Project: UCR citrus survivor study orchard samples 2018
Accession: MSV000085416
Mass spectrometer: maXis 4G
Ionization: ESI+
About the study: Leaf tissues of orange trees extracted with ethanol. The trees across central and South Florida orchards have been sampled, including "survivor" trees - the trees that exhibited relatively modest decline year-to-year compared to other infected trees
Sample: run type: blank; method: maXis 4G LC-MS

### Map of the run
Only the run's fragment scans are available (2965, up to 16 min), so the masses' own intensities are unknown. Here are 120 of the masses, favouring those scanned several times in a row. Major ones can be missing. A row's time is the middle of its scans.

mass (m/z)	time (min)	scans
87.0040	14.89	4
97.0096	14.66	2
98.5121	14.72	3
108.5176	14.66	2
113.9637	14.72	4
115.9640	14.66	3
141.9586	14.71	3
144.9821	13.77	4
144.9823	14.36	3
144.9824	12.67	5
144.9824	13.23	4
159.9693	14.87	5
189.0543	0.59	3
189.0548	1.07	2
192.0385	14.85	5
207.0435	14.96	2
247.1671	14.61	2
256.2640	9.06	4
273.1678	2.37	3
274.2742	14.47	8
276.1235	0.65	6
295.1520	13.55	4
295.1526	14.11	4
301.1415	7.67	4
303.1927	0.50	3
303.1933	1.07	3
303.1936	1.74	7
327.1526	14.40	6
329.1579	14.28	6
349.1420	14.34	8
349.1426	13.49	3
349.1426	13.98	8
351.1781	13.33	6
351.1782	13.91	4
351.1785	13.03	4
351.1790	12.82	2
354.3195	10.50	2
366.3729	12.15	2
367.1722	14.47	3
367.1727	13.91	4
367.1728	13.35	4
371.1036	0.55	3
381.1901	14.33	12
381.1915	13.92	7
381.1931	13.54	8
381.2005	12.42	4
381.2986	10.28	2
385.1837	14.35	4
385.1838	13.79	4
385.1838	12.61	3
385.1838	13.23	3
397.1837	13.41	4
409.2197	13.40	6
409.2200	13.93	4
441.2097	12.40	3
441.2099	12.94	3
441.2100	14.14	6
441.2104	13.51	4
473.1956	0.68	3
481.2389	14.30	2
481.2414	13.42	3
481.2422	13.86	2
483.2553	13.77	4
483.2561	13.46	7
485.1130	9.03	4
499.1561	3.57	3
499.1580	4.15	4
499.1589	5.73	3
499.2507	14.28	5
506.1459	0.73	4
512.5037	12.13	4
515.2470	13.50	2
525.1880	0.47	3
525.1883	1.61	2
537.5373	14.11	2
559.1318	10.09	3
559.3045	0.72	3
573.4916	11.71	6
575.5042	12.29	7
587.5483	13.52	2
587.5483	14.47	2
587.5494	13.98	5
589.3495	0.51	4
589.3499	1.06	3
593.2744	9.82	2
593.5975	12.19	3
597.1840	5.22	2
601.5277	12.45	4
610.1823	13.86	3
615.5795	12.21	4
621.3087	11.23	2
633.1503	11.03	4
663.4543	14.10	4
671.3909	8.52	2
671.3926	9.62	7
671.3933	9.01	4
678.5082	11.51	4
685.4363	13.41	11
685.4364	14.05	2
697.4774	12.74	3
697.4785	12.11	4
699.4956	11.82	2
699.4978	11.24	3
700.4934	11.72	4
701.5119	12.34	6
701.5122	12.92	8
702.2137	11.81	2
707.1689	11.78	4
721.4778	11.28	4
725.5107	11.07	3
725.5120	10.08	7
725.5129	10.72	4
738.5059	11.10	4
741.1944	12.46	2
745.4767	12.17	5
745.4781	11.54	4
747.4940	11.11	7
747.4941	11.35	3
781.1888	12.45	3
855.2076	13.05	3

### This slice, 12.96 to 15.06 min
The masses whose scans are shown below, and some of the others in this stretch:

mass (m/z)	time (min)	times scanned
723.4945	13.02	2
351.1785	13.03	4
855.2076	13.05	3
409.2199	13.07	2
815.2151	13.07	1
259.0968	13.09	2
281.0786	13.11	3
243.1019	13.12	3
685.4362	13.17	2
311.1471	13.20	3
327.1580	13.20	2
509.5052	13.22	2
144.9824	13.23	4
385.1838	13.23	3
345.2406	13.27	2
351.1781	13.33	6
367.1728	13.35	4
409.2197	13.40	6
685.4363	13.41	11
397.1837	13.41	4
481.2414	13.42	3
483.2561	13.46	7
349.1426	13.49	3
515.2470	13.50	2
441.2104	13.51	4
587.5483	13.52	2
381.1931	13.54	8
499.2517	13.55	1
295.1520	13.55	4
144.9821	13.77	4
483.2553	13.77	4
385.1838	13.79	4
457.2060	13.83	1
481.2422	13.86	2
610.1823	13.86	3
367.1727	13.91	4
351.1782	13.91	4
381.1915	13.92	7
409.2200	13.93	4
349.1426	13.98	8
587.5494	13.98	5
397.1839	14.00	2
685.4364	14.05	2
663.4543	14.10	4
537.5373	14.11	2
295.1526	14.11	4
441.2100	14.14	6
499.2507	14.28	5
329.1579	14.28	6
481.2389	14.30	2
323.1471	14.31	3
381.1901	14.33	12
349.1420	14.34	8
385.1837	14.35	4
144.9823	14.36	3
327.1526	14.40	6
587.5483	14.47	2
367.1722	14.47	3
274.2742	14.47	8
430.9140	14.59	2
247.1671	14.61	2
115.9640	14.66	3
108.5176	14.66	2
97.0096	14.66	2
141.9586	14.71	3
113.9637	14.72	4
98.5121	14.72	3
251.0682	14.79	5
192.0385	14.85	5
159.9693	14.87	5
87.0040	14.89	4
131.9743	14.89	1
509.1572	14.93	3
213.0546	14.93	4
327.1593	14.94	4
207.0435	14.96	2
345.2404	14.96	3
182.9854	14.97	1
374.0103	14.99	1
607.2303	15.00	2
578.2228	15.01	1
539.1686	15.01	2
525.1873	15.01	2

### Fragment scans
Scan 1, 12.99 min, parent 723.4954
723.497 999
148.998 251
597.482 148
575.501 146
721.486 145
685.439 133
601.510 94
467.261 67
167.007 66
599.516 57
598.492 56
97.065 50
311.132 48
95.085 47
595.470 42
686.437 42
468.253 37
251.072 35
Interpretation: [M+Na]+ of C39H73O8P; a weak lead is 1-palmitoyl-2-linoleoyl-glycero-3-phosphoethanol, CCCCCC=CCC=CCCCCCCCC(=O)OC(COC(=O)CCCCCCCCCCCCCCC)COP(=O)(O)OCC or something close to it. (p = 0.57).
Possible structures for C39H73O8P [M+Na]+ (probability): 1-palmitoyl-2-linoleoyl-glycero-3-phosphoethanol, CCCCCC=CCC=CCCCCCCCC(=O)OC(COC(=O)CCCCCCCCCCCCCCC)COP(=O)(O)OCC, p=0.21; CCCC=CCC=CCCCCCCCC(=O)OC(COC(=O)CCCCCCCCCCCCCCCCC)COP(=O)(O)OCC, p=0.10; CCCCC=CCC=CCCCCCCCC(=O)OC(COC(=O)CCCCCCCCCCCCCCCC)COP(=O)(O)OCC, p=0.09; CCCCCC=CCC=CCCCCCCCC(=O)OC(COC(=O)C(C)CCCCCCCCCCCCC)COP(=O)(O)OCC, p=0.05; none of these, p=0.55
Assigned peaks: 95.085 C7H11+; 97.065 C6H9O+; 148.998 C2H7NaO4P+; 167.007 C2H9NaO5P+; 598.492 C37H67NaO4+•; 723.497 precursor

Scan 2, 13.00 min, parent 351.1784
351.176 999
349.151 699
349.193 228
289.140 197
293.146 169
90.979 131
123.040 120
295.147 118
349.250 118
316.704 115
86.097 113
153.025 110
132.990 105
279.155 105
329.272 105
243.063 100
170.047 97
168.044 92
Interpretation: Fragments with one fitting formula: 86.097 C5H12N+. No formula scored well. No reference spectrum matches.

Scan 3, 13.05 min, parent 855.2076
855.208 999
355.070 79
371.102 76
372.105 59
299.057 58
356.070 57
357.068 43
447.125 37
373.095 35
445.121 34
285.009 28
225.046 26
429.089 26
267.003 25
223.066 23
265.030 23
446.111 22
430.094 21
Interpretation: Likely siloxane background ion. A better scan would help confirm this. (p = 0.93)

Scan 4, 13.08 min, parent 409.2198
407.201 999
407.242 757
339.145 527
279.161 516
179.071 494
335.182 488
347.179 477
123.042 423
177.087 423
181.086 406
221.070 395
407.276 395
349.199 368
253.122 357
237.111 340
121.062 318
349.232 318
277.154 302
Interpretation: Precursor loses C2H4O2 to 349.199. No formula scored well. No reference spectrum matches.

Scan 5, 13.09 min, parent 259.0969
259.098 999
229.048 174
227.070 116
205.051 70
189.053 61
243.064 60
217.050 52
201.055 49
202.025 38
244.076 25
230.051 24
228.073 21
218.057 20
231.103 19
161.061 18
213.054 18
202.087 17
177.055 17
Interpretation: Precursor loses CH4O to 227.070, C3H6 to 217.050, C2H6O to 213.054. No formula scored well. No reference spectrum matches.

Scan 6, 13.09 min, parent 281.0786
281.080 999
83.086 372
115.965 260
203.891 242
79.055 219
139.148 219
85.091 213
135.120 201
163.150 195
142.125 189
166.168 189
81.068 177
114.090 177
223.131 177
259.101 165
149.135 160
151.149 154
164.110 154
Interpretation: Best ion formula, uncertain: C15H14NaO4+. Much of the strong signal is not assigned to this ion.

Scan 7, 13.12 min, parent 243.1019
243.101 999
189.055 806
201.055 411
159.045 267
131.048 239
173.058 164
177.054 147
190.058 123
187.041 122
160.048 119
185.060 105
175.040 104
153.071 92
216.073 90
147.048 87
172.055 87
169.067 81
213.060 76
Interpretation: The ion is C15H15O3+. A better scan would help confirm this. (p = 0.98).
Possible structures (probability): Auraptenol, C=C(C)C(O)Cc1c(OC)ccc2ccc(=O)oc12 as [M+H-H2O]+, p=0.28; Micromarin F, COc1ccc2ccc(=O)oc2c1CC=C(C)CO as [M+H-H2O]+, p=0.10; Meranzin, COc1ccc2ccc(=O)oc2c1CC(O)C(C)(C)O as [M+H-2H2O]+, p=0.04; none of these, p=0.58
Assigned peaks: 131.048 C9H7O+; 159.045 C10H7O2+ (C5H8O lost); 175.040 C10H7O3+ (C5H8 lost); 177.054 C10H9O3+ (C5H6 lost); 185.060 C12H9O2+ (C3H6O lost); 189.055 C11H9O3+ (C4H6 lost); 201.055 C12H9O3+ (C3H6 lost); 243.101 precursor

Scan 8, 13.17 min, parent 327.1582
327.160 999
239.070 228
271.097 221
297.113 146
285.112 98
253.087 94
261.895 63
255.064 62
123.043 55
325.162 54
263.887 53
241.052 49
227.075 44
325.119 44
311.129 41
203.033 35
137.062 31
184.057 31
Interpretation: Best ion formula, uncertain: C20H23O4+. (p = 0.81).
Assigned peaks: 203.033 C11H7O4+; 239.070 C15H11O3+ (C5H12O lost); 253.087 C16H13O3+ (C4H10O lost); 255.064 C15H11O4+ (C5H12 lost); 271.097 C16H15O4+ (C4H8 lost); 285.112 C17H17O4+ (C3H6 lost); 297.113 C18H17O4+ (C2H6 lost); 311.129 C19H19O4+ (CH4 lost); 327.160 precursor

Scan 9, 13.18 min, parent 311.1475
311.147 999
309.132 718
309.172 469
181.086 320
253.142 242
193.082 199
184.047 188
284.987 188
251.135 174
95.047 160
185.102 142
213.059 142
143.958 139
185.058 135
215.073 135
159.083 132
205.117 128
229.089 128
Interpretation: Best ion formula, uncertain: C14H24NaO6+. A better scan would help confirm this.

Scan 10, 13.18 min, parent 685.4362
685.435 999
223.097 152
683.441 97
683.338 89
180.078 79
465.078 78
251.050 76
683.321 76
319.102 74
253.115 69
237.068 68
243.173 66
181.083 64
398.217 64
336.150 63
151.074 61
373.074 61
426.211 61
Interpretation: Best ion formula, uncertain: C42H63NaO4P+. This ion alone may not settle the call.

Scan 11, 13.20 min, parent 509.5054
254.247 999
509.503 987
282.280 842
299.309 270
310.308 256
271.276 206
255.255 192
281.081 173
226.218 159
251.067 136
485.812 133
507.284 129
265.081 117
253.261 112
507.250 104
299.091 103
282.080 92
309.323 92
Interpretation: Best ion formula, uncertain: C32H65N2O2+. A better scan would help confirm this. (p = 0.73).
Possible structures for C32H64N2O2 [M+H]+ (probability): N-[2-(tetradecanoylamino)ethyl]hexadecanamide, CCCCCCCCCCCCCCCC(=O)NCCNC(=O)CCCCCCCCCCCCC, p=0.09; N-[4-(tetradecanoylamino)butyl]tetradecanamide, CCCCCCCCCCCCCC(=O)NCCCCNC(=O)CCCCCCCCCCCCC, p=0.03; none of these, p=0.88
Assigned peaks: 254.247 C16H32NO+; 271.276 C16H35N2O+; 282.280 C18H36NO+; 509.503 precursor

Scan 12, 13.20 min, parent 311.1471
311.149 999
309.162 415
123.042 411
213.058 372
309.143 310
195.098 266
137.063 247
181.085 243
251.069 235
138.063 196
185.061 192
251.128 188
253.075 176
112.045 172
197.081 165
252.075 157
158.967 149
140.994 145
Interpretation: No formula scored well. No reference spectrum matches.

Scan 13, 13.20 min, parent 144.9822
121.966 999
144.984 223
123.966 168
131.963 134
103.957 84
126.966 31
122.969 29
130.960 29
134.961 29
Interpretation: Likely inorganic or metal-containing ion. (p = 0.80)

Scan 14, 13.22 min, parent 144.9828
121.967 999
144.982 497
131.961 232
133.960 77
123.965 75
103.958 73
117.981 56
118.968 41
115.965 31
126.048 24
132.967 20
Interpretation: Likely inorganic or metal-containing ion. (p = 0.80)

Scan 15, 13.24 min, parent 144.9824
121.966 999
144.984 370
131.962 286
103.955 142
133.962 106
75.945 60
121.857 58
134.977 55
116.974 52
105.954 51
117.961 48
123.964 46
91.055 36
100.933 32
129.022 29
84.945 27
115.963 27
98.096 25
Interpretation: Likely inorganic or metal-containing ion. (p = 0.80)

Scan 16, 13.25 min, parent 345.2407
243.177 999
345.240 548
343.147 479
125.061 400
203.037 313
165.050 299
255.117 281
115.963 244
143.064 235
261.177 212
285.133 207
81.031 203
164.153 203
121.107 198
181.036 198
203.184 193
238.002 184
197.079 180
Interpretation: Best ion formula, uncertain: C20H34NaO3+. A better scan would help confirm this. Much of the strong signal is not assigned to this ion.

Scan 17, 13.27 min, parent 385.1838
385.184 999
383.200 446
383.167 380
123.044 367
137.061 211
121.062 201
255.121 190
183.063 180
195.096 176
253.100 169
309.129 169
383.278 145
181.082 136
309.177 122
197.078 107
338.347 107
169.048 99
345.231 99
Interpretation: Fragments with one fitting formula: 123.044 C7H7O2+. No formula scored well. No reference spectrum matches.

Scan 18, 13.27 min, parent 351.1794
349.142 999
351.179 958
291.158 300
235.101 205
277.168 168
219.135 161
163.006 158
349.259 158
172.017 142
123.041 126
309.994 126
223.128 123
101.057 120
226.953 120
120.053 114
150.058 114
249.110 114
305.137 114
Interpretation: Best ion formula, uncertain: C17H28NaO6+. A better scan would help confirm this.

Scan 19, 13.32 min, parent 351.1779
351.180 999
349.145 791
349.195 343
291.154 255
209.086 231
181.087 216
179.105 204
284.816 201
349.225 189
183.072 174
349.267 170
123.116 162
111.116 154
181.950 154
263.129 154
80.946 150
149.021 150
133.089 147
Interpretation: Fragments with one fitting formula: 123.116 C9H15+, 111.116 C8H15+. No formula scored well. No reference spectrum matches.

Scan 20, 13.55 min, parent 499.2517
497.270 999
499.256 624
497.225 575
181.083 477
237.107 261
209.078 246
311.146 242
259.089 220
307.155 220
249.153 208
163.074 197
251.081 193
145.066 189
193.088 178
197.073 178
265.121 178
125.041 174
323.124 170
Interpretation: No formula scored well. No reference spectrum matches.

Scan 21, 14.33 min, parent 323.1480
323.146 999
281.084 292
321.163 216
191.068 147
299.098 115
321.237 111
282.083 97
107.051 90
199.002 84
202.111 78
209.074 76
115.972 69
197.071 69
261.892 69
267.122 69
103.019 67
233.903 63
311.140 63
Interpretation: Best ion formula, uncertain: C15H24NaO6+. A better scan would help confirm this.

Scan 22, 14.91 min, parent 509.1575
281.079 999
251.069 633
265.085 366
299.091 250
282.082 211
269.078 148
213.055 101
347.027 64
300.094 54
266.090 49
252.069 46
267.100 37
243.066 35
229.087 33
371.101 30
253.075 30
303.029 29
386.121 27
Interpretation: C29H26NaO7+; most likely C29H26O7 as [M+Na]+. No structure assigned. A better scan would help confirm this. (p = 0.82).
Assigned peaks: 213.055 C13H9O3+; 265.085 C17H13O3+; 269.078 C14H14NaO4+; 299.091 C17H15O5+

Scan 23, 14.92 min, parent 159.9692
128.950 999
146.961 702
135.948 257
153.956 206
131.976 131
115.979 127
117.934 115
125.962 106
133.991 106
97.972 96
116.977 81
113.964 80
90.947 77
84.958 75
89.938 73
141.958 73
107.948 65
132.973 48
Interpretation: Likely inorganic or metal-containing ion. (p = 0.80)

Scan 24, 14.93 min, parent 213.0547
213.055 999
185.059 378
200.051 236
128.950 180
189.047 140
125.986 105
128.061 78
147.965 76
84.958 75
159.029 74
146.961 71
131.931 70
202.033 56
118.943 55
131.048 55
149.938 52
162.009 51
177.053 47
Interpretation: Best ion formula, uncertain: C13H9O3+. Possibly formed in the source.

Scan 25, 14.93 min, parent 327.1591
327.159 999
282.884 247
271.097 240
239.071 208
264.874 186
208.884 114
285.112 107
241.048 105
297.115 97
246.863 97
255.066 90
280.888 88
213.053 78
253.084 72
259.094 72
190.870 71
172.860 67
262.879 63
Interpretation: C20H23O4+; most likely C20H22O4 as [M+H]+. No structure assigned.

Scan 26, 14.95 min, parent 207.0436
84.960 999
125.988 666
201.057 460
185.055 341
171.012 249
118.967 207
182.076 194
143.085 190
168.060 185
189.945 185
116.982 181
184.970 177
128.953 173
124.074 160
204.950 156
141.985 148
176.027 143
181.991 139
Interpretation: No formula scored well. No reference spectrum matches.

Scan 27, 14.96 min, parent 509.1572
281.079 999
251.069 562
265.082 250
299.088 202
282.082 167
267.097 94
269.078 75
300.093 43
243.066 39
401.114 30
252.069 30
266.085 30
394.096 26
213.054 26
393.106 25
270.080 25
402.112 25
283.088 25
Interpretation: C29H26NaO7+; most likely C29H26O7 as [M+Na]+. No structure assigned. A better scan would help confirm this. (p = 0.86).
Assigned peaks: 265.082 C15H14NaO3+; 269.078 C14H14NaO4+; 299.088 C15H16NaO5+

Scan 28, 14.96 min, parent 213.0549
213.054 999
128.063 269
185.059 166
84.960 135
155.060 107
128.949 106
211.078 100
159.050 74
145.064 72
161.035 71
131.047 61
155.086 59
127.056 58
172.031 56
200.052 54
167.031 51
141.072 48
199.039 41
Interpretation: Best ion formula, uncertain: C13H9O3+.

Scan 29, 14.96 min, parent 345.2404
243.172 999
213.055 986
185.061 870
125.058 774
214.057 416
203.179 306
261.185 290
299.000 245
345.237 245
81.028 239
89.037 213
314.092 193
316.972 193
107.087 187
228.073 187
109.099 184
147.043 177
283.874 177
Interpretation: Best ion formula, uncertain: C20H34NaO3+. Much of the strong signal is not assigned to this ion.

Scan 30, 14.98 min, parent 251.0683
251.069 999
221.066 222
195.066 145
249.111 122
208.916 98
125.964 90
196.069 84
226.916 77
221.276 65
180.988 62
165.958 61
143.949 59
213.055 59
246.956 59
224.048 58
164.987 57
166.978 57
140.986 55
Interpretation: Best ion formula, uncertain: C14H12NaO3+. This ion alone may not settle the call.

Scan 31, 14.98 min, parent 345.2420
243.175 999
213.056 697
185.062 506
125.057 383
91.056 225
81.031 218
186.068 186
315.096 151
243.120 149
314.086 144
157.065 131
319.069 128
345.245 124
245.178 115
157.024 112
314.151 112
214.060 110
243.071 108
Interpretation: Best ion formula, uncertain: C22H33O3+. Much of the strong signal is not assigned to this ion.

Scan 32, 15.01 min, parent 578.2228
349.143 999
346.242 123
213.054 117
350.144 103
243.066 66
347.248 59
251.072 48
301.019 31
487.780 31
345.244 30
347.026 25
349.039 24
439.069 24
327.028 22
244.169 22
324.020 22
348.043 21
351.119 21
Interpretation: Best ion formula, uncertain: C28H36NO12+. (p = 0.57).
Assigned peaks: 213.054 C13H9O3+; 243.066 C14H11O4+; 349.143 C22H21O4+

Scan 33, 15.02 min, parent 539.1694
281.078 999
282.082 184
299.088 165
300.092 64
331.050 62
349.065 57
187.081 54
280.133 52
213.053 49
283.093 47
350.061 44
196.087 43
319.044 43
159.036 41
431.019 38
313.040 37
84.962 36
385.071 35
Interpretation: Best ion formula, uncertain: C30H28NaO8+. (p = 0.84).
Assigned peaks: 213.053 C11H10NaO3+; 281.078 C15H14NaO4+; 283.093 C15H16NaO4+; 299.088 C15H16NaO5+; 319.044 C15H11O8+

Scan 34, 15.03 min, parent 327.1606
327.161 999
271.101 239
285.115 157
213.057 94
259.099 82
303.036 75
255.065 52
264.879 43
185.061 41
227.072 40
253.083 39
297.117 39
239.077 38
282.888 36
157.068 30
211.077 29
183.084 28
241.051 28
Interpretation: Best ion formula, uncertain: C20H23O4+. A better scan would help confirm this.

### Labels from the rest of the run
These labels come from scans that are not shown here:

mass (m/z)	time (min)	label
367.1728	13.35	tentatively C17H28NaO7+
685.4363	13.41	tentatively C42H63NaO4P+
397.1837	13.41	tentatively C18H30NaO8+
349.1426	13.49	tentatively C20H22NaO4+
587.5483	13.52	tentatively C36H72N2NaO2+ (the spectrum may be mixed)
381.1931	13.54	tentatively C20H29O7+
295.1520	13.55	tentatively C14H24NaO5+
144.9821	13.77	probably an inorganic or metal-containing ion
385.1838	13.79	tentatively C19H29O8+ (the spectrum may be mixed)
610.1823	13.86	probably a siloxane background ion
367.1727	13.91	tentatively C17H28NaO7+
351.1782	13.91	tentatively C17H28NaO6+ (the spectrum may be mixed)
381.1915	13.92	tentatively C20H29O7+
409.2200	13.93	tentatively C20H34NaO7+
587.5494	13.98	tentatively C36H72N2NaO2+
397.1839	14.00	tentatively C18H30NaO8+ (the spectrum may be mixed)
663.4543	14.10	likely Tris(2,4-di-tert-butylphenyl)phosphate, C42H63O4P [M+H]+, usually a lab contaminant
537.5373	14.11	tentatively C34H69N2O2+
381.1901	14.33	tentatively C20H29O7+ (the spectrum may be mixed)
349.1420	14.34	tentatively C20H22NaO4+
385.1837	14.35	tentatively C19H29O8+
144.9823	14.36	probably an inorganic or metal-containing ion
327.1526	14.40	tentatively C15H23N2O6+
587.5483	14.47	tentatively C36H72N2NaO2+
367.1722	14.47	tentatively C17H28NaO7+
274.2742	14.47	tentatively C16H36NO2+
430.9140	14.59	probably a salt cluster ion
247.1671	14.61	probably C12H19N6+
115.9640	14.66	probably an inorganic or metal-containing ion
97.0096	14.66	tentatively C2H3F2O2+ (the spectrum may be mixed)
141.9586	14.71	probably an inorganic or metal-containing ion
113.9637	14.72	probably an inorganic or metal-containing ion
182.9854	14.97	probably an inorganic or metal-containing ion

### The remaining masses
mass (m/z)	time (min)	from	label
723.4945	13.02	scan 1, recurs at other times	tentatively 1-palmitoyl-2-linoleoyl-glycero-3-phosphoethanol or an isomer, C39H73O8P [M+Na]+ (perhaps background, or a peak's tail)
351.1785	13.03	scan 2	not assigned
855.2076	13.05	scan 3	probably a siloxane background ion
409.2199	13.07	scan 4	not assigned
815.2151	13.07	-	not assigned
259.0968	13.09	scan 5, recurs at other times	not assigned (perhaps background, or a peak's tail)
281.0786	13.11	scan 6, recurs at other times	tentatively C15H14NaO4+ (the spectrum may be mixed) (perhaps background, or a peak's tail)
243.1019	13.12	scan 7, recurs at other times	probably C15H15O3+ (perhaps background, or a peak's tail)
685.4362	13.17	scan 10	tentatively C42H63NaO4P+
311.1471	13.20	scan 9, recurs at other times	tentatively C14H24NaO6+ (perhaps background, or a peak's tail)
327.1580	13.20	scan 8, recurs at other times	tentatively C20H23O4+ (perhaps background, or a peak's tail)
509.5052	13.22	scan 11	tentatively C32H65N2O2+
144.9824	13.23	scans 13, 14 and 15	probably an inorganic or metal-containing ion
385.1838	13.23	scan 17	not assigned
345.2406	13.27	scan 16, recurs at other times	tentatively C20H34NaO3+ (the spectrum may be mixed) (perhaps background, or a peak's tail)
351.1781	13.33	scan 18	tentatively C17H28NaO6+
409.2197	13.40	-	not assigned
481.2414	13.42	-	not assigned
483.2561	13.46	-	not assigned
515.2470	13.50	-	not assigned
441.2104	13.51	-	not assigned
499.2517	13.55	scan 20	not assigned
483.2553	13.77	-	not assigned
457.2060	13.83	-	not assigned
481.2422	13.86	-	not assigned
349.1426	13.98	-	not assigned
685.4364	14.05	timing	probably [M+Na]+ of the molecule that gives 663.4543 (likely Tris(2,4-di-tert-butylphenyl)phosphate), usually a lab contaminant
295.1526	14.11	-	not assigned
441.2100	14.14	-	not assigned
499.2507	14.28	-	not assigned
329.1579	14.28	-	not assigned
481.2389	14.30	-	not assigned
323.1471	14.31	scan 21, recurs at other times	tentatively C15H24NaO6+ (perhaps background, or a peak's tail)
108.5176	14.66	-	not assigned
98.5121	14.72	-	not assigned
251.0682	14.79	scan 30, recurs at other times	tentatively C14H12NaO3+ (perhaps background, or a peak's tail)
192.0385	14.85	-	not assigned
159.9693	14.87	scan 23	probably an inorganic or metal-containing ion
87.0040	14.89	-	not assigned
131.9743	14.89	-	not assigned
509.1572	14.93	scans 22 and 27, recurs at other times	probably C29H26O7 [M+Na]+ (perhaps background, or a peak's tail)
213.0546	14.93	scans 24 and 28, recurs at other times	tentatively C13H9O3+ (perhaps background, or a peak's tail)
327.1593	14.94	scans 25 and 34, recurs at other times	probably C20H22O4 [M+H]+ (perhaps background, or a peak's tail)
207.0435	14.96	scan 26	not assigned
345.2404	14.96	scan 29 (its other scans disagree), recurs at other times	tentatively C20H34NaO3+ (the spectrum may be mixed) (perhaps background, or a peak's tail)
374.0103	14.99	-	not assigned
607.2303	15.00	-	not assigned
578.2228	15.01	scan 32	tentatively C28H36NO12+
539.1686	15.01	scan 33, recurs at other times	tentatively C30H28NaO8+ (perhaps background, or a peak's tail)
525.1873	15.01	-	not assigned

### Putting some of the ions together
- At 14.10 min, 2 masses probably come from one molecule, likely Tris(2,4-di-tert-butylphenyl)phosphate (C42H63O4P), usually a lab contaminant: 663.4543 [M+H]+ and 685.4364 [M+Na]+.